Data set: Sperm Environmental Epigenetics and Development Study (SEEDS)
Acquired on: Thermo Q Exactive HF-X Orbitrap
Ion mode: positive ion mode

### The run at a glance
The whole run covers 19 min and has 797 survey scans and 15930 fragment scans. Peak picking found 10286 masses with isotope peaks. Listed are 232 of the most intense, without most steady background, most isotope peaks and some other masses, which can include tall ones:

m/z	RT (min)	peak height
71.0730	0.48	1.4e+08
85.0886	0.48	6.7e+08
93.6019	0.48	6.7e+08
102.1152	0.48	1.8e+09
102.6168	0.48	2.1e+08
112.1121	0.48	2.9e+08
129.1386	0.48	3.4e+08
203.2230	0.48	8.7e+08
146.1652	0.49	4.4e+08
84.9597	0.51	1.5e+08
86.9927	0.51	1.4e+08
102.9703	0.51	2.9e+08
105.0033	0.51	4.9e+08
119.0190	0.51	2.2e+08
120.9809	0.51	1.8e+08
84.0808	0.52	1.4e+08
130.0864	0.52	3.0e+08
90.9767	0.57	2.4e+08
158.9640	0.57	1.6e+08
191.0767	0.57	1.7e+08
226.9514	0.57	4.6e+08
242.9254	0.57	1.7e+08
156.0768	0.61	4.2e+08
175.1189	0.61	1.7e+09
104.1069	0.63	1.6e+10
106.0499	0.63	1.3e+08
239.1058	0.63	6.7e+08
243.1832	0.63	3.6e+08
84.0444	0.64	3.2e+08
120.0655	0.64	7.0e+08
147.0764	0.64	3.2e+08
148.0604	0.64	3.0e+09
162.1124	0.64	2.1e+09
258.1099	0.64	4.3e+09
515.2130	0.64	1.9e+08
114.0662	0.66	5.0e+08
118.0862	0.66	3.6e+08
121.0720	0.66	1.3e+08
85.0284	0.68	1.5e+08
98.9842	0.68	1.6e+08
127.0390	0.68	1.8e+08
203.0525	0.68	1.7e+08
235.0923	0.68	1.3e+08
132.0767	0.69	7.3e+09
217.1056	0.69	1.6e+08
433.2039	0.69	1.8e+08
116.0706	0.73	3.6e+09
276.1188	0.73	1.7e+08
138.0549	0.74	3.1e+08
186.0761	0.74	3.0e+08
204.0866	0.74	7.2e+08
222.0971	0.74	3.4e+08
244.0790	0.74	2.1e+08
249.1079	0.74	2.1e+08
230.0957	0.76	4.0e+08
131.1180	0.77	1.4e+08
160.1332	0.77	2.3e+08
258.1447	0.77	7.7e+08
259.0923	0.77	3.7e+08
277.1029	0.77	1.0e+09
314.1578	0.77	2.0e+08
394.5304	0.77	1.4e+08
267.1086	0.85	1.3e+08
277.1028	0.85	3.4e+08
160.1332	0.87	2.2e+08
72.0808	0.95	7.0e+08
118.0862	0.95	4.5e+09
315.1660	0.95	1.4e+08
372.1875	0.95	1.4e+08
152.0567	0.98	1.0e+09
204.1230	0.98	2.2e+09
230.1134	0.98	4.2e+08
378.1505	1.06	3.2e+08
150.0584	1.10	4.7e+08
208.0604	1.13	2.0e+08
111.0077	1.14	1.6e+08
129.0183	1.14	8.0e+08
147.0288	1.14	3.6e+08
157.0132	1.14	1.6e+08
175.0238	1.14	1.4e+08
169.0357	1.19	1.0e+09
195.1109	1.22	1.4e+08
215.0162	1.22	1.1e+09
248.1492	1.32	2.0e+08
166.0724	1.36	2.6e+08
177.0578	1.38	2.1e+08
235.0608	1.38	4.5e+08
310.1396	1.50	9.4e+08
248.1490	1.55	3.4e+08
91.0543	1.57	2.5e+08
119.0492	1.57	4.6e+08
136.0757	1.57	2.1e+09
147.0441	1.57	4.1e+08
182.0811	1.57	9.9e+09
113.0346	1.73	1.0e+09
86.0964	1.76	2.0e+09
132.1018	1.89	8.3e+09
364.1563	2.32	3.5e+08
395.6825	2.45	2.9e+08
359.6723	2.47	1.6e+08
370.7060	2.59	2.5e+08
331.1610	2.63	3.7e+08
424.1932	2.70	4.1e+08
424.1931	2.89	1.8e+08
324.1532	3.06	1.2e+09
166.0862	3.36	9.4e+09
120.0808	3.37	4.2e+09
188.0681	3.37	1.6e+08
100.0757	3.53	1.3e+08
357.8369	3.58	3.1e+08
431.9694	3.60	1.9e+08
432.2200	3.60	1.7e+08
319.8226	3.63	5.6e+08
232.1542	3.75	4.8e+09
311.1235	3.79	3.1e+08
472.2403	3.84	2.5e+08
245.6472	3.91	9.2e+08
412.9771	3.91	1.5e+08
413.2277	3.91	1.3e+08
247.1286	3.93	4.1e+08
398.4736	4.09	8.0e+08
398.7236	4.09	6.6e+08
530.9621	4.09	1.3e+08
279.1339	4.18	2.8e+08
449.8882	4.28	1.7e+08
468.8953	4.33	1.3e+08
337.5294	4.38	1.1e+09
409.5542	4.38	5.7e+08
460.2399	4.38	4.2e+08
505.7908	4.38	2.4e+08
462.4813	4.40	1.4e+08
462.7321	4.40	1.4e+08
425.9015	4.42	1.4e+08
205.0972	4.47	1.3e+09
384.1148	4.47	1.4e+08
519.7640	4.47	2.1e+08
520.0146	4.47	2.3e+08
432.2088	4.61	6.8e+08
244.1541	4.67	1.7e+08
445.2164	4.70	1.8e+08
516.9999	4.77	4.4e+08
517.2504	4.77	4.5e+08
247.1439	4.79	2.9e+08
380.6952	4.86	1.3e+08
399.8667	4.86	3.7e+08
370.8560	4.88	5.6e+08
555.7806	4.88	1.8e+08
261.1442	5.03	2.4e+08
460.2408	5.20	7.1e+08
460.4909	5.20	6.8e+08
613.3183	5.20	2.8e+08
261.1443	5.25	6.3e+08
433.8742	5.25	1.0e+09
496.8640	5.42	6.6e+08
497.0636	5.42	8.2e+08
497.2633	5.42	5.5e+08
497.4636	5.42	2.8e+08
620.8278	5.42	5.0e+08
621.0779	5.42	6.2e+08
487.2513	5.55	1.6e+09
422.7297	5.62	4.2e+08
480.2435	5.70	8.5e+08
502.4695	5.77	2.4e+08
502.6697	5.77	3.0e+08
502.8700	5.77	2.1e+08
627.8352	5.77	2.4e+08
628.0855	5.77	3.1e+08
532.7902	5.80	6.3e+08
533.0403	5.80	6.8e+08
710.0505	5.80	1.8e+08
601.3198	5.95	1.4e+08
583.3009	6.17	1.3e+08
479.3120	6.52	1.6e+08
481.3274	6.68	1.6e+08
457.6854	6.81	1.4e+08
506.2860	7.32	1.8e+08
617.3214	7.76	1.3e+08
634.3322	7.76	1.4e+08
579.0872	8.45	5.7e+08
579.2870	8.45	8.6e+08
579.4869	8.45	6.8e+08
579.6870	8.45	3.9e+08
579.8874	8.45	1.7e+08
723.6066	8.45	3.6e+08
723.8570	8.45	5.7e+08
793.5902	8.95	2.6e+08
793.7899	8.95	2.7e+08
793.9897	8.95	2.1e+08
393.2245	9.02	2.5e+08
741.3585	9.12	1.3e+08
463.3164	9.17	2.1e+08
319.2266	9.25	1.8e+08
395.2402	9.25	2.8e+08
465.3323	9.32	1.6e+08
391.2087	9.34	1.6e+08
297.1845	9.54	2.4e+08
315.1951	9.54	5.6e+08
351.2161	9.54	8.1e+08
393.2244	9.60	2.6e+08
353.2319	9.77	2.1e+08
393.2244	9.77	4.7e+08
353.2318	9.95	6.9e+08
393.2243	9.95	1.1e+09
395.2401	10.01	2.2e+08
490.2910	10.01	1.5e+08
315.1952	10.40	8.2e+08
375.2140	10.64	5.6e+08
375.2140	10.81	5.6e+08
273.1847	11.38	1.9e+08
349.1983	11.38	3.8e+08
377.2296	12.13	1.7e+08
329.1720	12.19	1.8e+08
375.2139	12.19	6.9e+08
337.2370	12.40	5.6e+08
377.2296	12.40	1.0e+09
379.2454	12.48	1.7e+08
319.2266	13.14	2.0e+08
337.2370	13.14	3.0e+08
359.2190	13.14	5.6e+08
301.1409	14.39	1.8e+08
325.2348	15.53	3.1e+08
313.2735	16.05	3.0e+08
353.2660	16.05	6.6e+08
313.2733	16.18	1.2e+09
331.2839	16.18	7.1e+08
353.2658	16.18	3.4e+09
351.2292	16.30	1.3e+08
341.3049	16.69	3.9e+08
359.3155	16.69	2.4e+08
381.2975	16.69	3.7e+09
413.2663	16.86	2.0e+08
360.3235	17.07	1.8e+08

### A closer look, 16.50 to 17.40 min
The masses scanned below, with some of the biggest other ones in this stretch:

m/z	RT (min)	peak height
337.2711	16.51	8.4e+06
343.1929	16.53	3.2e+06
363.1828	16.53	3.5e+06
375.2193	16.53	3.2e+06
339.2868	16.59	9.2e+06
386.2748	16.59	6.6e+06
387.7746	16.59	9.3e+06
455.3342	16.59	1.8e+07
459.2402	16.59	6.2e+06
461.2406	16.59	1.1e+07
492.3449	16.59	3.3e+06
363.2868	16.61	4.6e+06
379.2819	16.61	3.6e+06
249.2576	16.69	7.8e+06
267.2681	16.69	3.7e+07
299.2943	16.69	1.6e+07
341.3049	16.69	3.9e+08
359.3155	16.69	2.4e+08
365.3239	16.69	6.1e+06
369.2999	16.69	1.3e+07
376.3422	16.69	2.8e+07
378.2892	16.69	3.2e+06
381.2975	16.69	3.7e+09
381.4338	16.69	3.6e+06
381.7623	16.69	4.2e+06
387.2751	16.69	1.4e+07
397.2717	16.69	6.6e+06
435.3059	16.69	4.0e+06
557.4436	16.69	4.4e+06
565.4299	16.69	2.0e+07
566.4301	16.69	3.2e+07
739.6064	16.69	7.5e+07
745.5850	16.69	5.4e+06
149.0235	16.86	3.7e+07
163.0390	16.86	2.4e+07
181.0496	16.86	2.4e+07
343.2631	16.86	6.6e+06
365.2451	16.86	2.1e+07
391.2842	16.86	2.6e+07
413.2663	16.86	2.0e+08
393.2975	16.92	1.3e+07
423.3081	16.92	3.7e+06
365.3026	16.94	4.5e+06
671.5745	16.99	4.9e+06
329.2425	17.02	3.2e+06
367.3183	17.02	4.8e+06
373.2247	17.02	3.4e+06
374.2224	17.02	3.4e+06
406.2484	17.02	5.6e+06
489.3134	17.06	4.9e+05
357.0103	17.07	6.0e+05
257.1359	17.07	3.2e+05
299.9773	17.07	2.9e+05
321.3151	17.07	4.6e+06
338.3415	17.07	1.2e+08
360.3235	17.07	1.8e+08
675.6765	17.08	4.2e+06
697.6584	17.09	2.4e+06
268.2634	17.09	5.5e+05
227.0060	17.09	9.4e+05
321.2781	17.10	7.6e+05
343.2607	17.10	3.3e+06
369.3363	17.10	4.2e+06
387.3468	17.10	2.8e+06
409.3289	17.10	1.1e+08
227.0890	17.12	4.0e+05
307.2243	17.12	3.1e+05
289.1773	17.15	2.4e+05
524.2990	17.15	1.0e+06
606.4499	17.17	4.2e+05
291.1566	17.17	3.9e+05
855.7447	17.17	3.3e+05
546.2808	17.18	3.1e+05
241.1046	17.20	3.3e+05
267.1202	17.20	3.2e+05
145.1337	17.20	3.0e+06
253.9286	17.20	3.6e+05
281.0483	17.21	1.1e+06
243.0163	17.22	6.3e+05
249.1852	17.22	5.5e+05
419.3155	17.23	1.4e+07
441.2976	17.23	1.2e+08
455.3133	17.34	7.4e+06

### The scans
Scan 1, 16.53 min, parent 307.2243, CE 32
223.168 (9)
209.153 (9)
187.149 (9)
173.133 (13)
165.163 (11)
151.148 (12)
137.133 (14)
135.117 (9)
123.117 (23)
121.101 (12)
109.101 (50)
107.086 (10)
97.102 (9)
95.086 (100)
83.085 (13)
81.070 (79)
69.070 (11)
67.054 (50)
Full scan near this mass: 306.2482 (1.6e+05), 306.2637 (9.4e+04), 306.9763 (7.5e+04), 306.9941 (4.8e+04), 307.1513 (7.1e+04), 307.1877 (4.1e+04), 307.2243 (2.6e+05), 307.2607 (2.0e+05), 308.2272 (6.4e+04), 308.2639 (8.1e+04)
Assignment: Ion formula probably C17H32NaO3+. This ion alone may not settle the call. The spectrum may be mixed.

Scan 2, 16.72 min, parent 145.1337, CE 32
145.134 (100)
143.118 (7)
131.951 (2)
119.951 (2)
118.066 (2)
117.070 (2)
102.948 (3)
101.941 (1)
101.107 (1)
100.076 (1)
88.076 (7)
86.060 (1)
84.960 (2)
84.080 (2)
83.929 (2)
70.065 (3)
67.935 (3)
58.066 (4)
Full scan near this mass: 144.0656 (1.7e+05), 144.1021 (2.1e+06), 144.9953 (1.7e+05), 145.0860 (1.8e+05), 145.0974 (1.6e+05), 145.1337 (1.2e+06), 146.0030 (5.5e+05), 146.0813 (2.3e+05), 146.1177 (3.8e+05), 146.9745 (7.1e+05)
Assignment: [M+H]+ of C7H16N2O, probably 2-(4-methylpiperazin-1-yl)ethanol, CN1CCN(CCO)CC1.

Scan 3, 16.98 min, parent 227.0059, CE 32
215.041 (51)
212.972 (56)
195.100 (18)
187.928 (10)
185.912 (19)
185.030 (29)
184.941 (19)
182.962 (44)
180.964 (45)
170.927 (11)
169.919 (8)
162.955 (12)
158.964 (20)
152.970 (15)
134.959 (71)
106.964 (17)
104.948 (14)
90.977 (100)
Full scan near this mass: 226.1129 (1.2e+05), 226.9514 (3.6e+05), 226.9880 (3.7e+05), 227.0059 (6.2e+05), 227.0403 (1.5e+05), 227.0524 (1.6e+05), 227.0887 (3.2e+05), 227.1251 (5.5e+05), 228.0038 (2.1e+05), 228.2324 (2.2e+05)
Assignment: Likely inorganic or metal-containing ion. The spectrum may be mixed.

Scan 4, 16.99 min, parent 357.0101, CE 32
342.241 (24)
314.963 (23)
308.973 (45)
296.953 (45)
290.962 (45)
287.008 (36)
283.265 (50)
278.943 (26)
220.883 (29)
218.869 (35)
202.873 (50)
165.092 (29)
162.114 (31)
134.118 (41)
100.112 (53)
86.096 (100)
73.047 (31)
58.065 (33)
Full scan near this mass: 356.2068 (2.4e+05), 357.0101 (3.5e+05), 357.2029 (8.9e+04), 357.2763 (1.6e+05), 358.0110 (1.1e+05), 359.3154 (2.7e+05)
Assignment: Likely inorganic or metal-containing ion.

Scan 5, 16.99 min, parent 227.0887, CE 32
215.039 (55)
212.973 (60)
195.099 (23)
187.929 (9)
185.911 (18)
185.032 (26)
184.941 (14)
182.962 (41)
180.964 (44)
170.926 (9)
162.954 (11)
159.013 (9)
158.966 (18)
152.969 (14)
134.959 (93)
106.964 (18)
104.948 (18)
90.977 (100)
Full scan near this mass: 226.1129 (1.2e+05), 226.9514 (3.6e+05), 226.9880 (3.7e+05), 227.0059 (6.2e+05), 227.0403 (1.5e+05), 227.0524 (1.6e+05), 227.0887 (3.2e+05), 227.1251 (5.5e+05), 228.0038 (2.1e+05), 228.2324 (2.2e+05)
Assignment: Likely inorganic or metal-containing ion. The spectrum may be mixed.

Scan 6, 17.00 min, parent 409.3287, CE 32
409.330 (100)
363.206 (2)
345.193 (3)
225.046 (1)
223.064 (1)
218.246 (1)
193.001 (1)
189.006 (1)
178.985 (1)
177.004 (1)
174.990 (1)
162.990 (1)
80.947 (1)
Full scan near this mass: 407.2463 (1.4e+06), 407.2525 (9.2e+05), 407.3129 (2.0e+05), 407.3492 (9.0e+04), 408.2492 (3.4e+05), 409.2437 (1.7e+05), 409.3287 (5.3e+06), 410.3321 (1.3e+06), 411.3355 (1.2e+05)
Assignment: Ion formula probably C23H46NaO4+. This ion alone may not settle the call.

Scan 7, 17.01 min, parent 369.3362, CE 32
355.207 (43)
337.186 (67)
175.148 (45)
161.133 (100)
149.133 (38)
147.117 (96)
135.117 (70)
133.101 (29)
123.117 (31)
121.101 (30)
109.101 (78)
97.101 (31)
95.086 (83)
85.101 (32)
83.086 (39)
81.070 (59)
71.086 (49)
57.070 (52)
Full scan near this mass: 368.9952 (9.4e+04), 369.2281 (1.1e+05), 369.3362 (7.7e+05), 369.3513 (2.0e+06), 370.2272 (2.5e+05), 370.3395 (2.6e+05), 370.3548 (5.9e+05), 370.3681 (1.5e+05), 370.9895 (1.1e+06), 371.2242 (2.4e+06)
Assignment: Ion formula probably C23H45O3+. The spectrum may be mixed.

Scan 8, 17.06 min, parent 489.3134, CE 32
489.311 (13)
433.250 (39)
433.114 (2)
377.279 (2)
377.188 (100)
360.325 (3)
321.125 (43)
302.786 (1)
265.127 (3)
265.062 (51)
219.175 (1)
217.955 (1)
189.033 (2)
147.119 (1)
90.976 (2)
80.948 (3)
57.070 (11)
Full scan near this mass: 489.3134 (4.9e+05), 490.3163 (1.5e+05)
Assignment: Likely formula C29H45O4P ([M+H]+, ion C29H46O4P+). Likely class: Organic phosphoric acids and derivatives.

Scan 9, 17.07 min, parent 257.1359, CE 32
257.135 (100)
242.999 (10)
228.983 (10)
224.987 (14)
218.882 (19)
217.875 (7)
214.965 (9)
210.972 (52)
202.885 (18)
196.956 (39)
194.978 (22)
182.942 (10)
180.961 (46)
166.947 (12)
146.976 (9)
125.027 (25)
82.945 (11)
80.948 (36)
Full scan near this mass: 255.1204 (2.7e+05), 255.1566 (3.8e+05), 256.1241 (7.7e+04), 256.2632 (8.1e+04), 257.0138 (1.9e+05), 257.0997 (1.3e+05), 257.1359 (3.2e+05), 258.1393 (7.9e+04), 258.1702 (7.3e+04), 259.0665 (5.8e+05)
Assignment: Likely inorganic or metal-containing ion. The spectrum may be mixed.

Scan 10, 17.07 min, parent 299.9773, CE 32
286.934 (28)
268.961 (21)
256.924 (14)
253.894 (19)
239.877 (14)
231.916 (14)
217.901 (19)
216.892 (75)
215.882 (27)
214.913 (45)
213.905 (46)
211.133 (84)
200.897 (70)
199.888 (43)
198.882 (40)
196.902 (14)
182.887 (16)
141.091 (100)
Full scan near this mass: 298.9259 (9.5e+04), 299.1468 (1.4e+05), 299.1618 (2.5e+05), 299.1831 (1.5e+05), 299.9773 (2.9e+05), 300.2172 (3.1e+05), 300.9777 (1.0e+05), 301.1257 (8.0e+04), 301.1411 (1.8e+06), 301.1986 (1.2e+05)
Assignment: Likely inorganic or metal-containing ion. The spectrum may be mixed.

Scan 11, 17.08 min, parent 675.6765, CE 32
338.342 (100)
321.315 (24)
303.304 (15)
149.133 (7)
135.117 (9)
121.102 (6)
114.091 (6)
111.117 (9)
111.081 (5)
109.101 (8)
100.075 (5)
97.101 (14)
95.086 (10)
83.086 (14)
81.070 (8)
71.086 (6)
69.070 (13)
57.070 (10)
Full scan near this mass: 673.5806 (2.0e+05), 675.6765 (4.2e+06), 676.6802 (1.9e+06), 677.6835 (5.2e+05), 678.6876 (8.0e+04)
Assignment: Ion formula probably C44H87N2O2+.

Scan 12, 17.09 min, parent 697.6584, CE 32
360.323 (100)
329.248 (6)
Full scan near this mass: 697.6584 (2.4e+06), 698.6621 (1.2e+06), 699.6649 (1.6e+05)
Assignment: Ion formula C44H86N2NaO2+; adduct and structure open. This ion alone may not settle the call.

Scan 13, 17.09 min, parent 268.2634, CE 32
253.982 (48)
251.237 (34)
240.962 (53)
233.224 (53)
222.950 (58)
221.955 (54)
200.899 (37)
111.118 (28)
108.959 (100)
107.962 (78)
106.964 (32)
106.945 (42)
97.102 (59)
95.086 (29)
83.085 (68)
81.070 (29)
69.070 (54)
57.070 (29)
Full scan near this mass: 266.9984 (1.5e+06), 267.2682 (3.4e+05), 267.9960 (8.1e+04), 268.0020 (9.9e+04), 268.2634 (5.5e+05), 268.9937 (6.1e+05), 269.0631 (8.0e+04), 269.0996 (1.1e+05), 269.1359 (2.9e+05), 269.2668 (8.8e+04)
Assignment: Neutral losses: NH3 to 251.237. Fragments with one fitting formula: 97.102 C7H13+, 83.085 C6H11+, 81.070 C6H9+, 69.070 C5H9+, 57.070 C4H9+. The spectrum may be mixed.

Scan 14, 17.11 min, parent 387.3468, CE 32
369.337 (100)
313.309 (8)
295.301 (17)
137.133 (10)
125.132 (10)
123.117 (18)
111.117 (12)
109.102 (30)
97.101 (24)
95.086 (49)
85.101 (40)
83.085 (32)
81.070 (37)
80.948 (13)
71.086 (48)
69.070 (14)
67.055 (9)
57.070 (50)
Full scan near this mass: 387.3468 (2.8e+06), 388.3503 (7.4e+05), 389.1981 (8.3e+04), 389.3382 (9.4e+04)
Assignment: Tentatively the lipid MG 20:0 (C23H46O4, [M+H]+).

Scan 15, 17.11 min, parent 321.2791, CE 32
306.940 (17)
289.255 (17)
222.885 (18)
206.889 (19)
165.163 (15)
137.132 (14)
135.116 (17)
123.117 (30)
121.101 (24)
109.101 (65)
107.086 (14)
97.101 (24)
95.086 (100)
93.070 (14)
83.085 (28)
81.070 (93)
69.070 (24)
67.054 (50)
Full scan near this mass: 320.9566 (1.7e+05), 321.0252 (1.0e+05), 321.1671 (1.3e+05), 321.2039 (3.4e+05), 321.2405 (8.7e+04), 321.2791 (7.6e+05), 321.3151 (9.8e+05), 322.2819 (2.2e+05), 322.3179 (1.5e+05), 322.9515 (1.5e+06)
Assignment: Tentatively the lipid FA 20:2;O methyl ester (C21H38O3, [M+H-H2O]+). The spectrum may be mixed.

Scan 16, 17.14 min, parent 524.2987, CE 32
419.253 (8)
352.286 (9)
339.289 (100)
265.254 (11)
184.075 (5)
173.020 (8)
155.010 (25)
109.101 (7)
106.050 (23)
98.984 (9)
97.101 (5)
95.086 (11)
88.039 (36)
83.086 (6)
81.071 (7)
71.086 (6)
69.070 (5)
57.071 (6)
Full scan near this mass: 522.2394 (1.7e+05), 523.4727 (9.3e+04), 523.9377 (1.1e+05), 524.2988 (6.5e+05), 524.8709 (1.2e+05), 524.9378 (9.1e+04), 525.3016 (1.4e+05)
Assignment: Level 3: C24H46NO9P | [M+H]+ | LPS 18:1 or isomer.

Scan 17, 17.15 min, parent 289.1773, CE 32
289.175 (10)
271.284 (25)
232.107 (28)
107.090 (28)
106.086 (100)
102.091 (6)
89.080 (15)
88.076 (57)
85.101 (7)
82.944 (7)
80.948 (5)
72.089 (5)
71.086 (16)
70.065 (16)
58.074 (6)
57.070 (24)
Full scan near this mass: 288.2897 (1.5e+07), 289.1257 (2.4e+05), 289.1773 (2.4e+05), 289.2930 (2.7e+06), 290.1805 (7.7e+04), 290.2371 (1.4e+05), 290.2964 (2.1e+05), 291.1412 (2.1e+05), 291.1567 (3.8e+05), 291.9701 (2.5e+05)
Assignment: Fragments with one fitting formula: 106.086 C4H12NO2+, 88.076 C4H10NO+, 71.086 C5H11+, 70.065 C4H8N+, 57.070 C4H9+. Often a marker: 70.065 (proline immonium); isomers are possible. The spectrum may be mixed.

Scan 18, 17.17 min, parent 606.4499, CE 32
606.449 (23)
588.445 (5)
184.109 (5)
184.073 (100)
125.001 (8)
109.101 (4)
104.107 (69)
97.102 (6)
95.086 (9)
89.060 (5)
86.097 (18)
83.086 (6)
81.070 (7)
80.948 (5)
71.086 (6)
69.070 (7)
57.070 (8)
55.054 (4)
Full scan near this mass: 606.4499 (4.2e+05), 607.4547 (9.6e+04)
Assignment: LPC 24:1, C32H64NO7P, [M+H]+; lysophosphatidylcholine by its class-specific fragments.

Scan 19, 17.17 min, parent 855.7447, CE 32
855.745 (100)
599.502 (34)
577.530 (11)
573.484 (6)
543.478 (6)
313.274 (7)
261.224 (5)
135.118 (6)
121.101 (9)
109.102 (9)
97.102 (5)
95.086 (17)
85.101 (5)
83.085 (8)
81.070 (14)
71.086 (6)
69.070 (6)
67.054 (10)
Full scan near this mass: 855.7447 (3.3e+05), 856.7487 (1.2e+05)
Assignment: Likely formula C55H98O6 ([M+H]+, ion C55H99O6+).

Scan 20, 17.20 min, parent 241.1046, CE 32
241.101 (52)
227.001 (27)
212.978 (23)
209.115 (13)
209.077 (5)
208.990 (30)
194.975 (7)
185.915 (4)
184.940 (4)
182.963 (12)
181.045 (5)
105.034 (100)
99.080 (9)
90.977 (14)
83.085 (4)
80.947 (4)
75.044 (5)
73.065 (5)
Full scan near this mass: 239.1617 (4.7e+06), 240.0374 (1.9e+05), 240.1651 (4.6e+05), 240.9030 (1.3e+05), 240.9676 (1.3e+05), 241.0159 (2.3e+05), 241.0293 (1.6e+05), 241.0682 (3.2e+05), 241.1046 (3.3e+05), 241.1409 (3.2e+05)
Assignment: Fragments with one fitting formula: 99.080 C6H11O+, 73.065 C4H9O+. The spectrum may be mixed.

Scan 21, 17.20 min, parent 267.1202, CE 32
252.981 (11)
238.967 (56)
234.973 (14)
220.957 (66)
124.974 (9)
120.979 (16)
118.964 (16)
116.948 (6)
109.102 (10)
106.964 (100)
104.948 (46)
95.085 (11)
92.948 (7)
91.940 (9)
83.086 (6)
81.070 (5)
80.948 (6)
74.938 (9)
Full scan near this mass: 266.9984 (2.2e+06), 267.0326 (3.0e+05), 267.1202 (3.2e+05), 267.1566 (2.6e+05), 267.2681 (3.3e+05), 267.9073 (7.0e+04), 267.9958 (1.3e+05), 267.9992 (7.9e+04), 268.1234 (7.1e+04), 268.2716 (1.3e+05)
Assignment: Ion formula probably C12H20NaO5+. The call may need more than this one scan. Much of the strong signal is not assigned to this ion. The spectrum may be mixed.

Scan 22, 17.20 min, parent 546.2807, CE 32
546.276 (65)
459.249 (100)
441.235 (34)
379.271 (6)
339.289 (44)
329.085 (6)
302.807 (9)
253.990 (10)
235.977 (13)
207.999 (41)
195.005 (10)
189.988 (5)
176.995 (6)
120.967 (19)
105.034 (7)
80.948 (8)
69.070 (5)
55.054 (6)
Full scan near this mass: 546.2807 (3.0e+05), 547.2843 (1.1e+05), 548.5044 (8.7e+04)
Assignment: Elutes with scan 16, and together they fit one molecule, C24H46NO9P, as [M+H]+ there and [M+Na]+ here. So this ion is probably C24H46NNaO9P+.

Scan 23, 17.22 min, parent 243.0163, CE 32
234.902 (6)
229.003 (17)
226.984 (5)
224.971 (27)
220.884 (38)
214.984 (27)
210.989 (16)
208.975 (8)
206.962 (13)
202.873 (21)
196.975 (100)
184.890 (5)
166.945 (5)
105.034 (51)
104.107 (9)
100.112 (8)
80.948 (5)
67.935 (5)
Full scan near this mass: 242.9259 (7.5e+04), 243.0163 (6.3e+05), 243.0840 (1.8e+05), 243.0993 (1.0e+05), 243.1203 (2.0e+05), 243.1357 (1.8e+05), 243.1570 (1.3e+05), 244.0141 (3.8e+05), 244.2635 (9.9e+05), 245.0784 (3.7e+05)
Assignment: Likely inorganic or metal-containing ion. The spectrum may be mixed.

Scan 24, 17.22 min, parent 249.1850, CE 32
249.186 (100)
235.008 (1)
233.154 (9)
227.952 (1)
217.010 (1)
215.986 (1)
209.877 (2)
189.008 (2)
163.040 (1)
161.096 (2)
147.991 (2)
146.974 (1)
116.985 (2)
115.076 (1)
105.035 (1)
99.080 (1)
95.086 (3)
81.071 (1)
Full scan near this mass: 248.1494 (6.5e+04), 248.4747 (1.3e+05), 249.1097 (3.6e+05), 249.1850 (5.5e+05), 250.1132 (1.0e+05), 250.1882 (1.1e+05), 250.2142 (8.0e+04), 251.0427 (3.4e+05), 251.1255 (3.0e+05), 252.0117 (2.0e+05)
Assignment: Ion formula probably C16H25O2+. This scan alone may not settle the call.

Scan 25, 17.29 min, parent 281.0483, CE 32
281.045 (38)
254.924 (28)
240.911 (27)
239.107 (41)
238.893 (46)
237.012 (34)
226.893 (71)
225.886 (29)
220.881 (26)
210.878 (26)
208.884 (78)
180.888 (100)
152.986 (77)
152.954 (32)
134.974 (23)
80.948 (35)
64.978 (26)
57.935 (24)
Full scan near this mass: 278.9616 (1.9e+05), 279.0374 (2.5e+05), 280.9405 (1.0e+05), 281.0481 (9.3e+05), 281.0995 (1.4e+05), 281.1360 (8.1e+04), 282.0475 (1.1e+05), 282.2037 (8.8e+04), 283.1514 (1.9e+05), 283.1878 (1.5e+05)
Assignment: Likely inorganic or metal-containing ion.

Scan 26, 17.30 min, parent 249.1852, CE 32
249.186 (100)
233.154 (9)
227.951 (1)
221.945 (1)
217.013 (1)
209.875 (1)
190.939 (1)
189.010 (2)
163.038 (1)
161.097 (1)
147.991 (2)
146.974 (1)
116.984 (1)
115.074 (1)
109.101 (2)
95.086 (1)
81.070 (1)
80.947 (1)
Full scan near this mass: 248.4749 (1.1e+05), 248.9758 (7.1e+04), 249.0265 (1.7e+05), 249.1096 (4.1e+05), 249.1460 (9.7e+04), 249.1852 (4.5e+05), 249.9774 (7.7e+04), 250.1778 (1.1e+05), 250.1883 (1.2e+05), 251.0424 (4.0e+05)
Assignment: Ion formula probably C16H25O2+. This scan alone may not settle the call. The spectrum may be mixed.

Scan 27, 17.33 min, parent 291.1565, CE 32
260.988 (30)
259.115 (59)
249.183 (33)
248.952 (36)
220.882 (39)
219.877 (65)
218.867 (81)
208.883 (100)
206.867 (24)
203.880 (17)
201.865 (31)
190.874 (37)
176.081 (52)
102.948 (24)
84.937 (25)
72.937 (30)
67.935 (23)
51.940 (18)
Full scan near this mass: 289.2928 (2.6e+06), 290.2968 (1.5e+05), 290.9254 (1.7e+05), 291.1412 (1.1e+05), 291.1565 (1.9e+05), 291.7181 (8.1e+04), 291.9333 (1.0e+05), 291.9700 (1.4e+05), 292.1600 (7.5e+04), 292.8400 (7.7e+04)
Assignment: Likely inorganic or metal-containing ion. The spectrum may be mixed.

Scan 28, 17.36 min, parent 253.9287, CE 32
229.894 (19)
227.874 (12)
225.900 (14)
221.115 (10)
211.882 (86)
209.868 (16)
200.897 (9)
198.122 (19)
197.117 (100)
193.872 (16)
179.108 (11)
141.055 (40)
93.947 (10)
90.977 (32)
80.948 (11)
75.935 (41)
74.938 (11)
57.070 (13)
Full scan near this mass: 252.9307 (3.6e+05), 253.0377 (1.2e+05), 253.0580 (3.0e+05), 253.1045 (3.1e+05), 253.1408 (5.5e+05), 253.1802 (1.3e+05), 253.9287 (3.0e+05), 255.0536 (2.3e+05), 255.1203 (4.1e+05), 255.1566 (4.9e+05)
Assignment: Neutral losses: C3H6 to 211.882.

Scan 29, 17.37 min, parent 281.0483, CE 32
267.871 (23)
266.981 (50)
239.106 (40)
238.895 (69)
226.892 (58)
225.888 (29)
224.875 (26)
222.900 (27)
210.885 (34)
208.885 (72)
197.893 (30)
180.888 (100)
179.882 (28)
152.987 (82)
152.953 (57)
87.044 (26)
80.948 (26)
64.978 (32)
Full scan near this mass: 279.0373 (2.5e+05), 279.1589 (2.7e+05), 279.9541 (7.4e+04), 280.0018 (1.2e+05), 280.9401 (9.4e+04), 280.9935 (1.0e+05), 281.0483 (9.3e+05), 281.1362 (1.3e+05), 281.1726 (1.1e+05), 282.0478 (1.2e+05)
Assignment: Likely inorganic or metal-containing ion.

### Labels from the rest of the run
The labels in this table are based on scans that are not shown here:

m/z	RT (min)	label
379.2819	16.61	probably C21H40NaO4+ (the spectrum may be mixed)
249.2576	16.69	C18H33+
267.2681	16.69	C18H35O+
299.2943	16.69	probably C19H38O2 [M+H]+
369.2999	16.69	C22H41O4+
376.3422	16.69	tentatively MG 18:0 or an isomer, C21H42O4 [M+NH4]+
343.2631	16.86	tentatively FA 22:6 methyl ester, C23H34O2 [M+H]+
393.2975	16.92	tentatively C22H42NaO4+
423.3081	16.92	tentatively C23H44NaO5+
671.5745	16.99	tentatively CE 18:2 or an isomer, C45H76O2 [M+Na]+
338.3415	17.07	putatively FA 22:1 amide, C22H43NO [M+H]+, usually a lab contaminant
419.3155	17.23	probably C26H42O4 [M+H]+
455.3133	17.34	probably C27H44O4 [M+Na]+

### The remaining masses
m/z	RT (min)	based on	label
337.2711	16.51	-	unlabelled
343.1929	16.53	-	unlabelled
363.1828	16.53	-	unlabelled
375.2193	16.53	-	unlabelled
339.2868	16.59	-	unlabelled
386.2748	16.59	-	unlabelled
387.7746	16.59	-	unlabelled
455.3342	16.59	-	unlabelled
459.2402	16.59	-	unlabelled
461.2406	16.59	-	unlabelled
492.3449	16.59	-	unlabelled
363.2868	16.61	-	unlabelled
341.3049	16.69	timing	probably [M+H-H2O]+ of the molecule that gives 376.3422 (tentatively MG 18:0 or an isomer)
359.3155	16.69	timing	probably [M+H]+ of the molecule that gives 376.3422 (tentatively MG 18:0 or an isomer)
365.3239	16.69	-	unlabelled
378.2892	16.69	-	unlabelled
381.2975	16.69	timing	probably [M+Na]+ of the molecule that gives 376.3422 (tentatively MG 18:0 or an isomer)
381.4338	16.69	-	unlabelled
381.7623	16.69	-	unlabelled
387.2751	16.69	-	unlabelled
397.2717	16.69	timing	probably [M+K]+ of the molecule that gives 376.3422 (tentatively MG 18:0 or an isomer)
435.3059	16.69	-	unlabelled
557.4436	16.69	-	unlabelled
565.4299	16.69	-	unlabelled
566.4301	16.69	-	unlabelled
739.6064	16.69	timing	probably [2M+Na]+ of the molecule that gives 376.3422 (tentatively MG 18:0 or an isomer)
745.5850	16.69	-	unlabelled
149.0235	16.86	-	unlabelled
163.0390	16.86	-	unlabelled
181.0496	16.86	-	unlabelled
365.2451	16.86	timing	probably [M+Na]+ of the molecule that gives 343.2631 (tentatively FA 22:6 methyl ester)
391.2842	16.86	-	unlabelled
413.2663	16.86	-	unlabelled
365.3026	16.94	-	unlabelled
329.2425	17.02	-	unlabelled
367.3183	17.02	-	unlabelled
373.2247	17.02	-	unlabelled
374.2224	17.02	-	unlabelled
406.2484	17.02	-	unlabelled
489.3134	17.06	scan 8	probably C29H45O4P [M+H]+
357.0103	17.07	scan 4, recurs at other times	probably an inorganic or metal-containing ion (perhaps background, or a peak's tail)
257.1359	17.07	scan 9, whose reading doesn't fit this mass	unlabelled
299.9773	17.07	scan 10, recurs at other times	probably an inorganic or metal-containing ion (perhaps background, or a peak's tail)
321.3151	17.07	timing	probably [M+H-NH3]+ of the molecule that gives 338.3415 (putatively FA 22:1 amide), usually a lab contaminant
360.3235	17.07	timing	probably [M+Na]+ of the molecule that gives 338.3415 (putatively FA 22:1 amide), usually a lab contaminant
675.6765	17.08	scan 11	tentatively C44H87N2O2+
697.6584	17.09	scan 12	probably C44H86N2NaO2+
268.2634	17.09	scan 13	unlabelled
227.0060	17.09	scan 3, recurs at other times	probably an inorganic or metal-containing ion (perhaps background, or a peak's tail)
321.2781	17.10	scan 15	tentatively FA 20:2;O methyl ester, C21H38O3 [M+H-H2O]+ (the spectrum may be mixed)
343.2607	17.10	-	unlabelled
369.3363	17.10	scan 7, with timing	C23H45O3+, probably an in-source fragment of the molecule that gives 387.3468 (tentatively MG 20:0)
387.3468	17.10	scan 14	tentatively MG 20:0, C23H46O4 [M+H]+
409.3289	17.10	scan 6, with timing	probably [M+Na]+ of the molecule that gives 387.3468 (tentatively MG 20:0)
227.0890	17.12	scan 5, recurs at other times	probably an inorganic or metal-containing ion (perhaps background, or a peak's tail)
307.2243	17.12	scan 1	tentatively C17H32NaO3+ (the spectrum may be mixed)
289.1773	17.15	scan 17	unlabelled
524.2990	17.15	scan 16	tentatively LPS 18:1 or an isomer, C24H46NO9P [M+H]+
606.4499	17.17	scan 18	LPC 24:1, C32H64NO7P [M+H]+
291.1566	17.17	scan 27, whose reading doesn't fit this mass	unlabelled
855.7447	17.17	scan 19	probably C55H98O6 [M+H]+
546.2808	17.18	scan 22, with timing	probably [M+Na]+ of the molecule that gives 524.2990 (tentatively LPS 18:1 or an isomer)
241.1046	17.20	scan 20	unlabelled
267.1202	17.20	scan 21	tentatively C12H20NaO5+ (the spectrum may be mixed)
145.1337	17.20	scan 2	likely 2-(4-methylpiperazin-1-yl)ethanol, C7H16N2O [M+H]+
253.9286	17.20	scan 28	unlabelled
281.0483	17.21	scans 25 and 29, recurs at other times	probably an inorganic or metal-containing ion (perhaps background, or a peak's tail)
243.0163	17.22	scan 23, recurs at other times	probably an inorganic or metal-containing ion (perhaps background, or a peak's tail)
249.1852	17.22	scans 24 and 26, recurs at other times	tentatively C16H25O2+ (perhaps background, or a peak's tail)
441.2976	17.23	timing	probably [M+Na]+ of the molecule that gives 419.3155 (C26H42O4)

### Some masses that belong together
- At 16.69 min, 6 masses probably come from one molecule, tentatively MG 18:0 or an isomer (C21H42O4): 376.3422 [M+NH4]+, 359.3155 [M+H]+, 381.2975 [M+Na]+, 397.2717 [M+K]+, 341.3049 [M+H-H2O]+ and 739.6064 [2M+Na]+.
- At 16.86 min, 2 masses probably come from one molecule, tentatively FA 22:6 methyl ester (C23H34O2): 343.2631 [M+H]+ and 365.2451 [M+Na]+.
- At 17.07 min, 3 masses probably come from one molecule, putatively FA 22:1 amide (C22H43NO), usually a lab contaminant: 338.3415 [M+H]+, 360.3235 [M+Na]+ and 321.3151 [M+H-NH3]+.
- At 17.10 min, 3 masses probably come from one molecule, tentatively MG 20:0 (C23H46O4): 387.3468 [M+H]+, 409.3289 [M+Na]+ and 369.3363 fragment.
- At 17.15 min, 2 masses probably come from one molecule, tentatively LPS 18:1 or an isomer (C24H46NO9P): 524.2990 [M+H]+ and 546.2808 [M+Na]+.
- At 17.23 min, 2 masses probably come from one molecule, C26H42O4: 419.3155 [M+H]+ and 441.2976 [M+Na]+.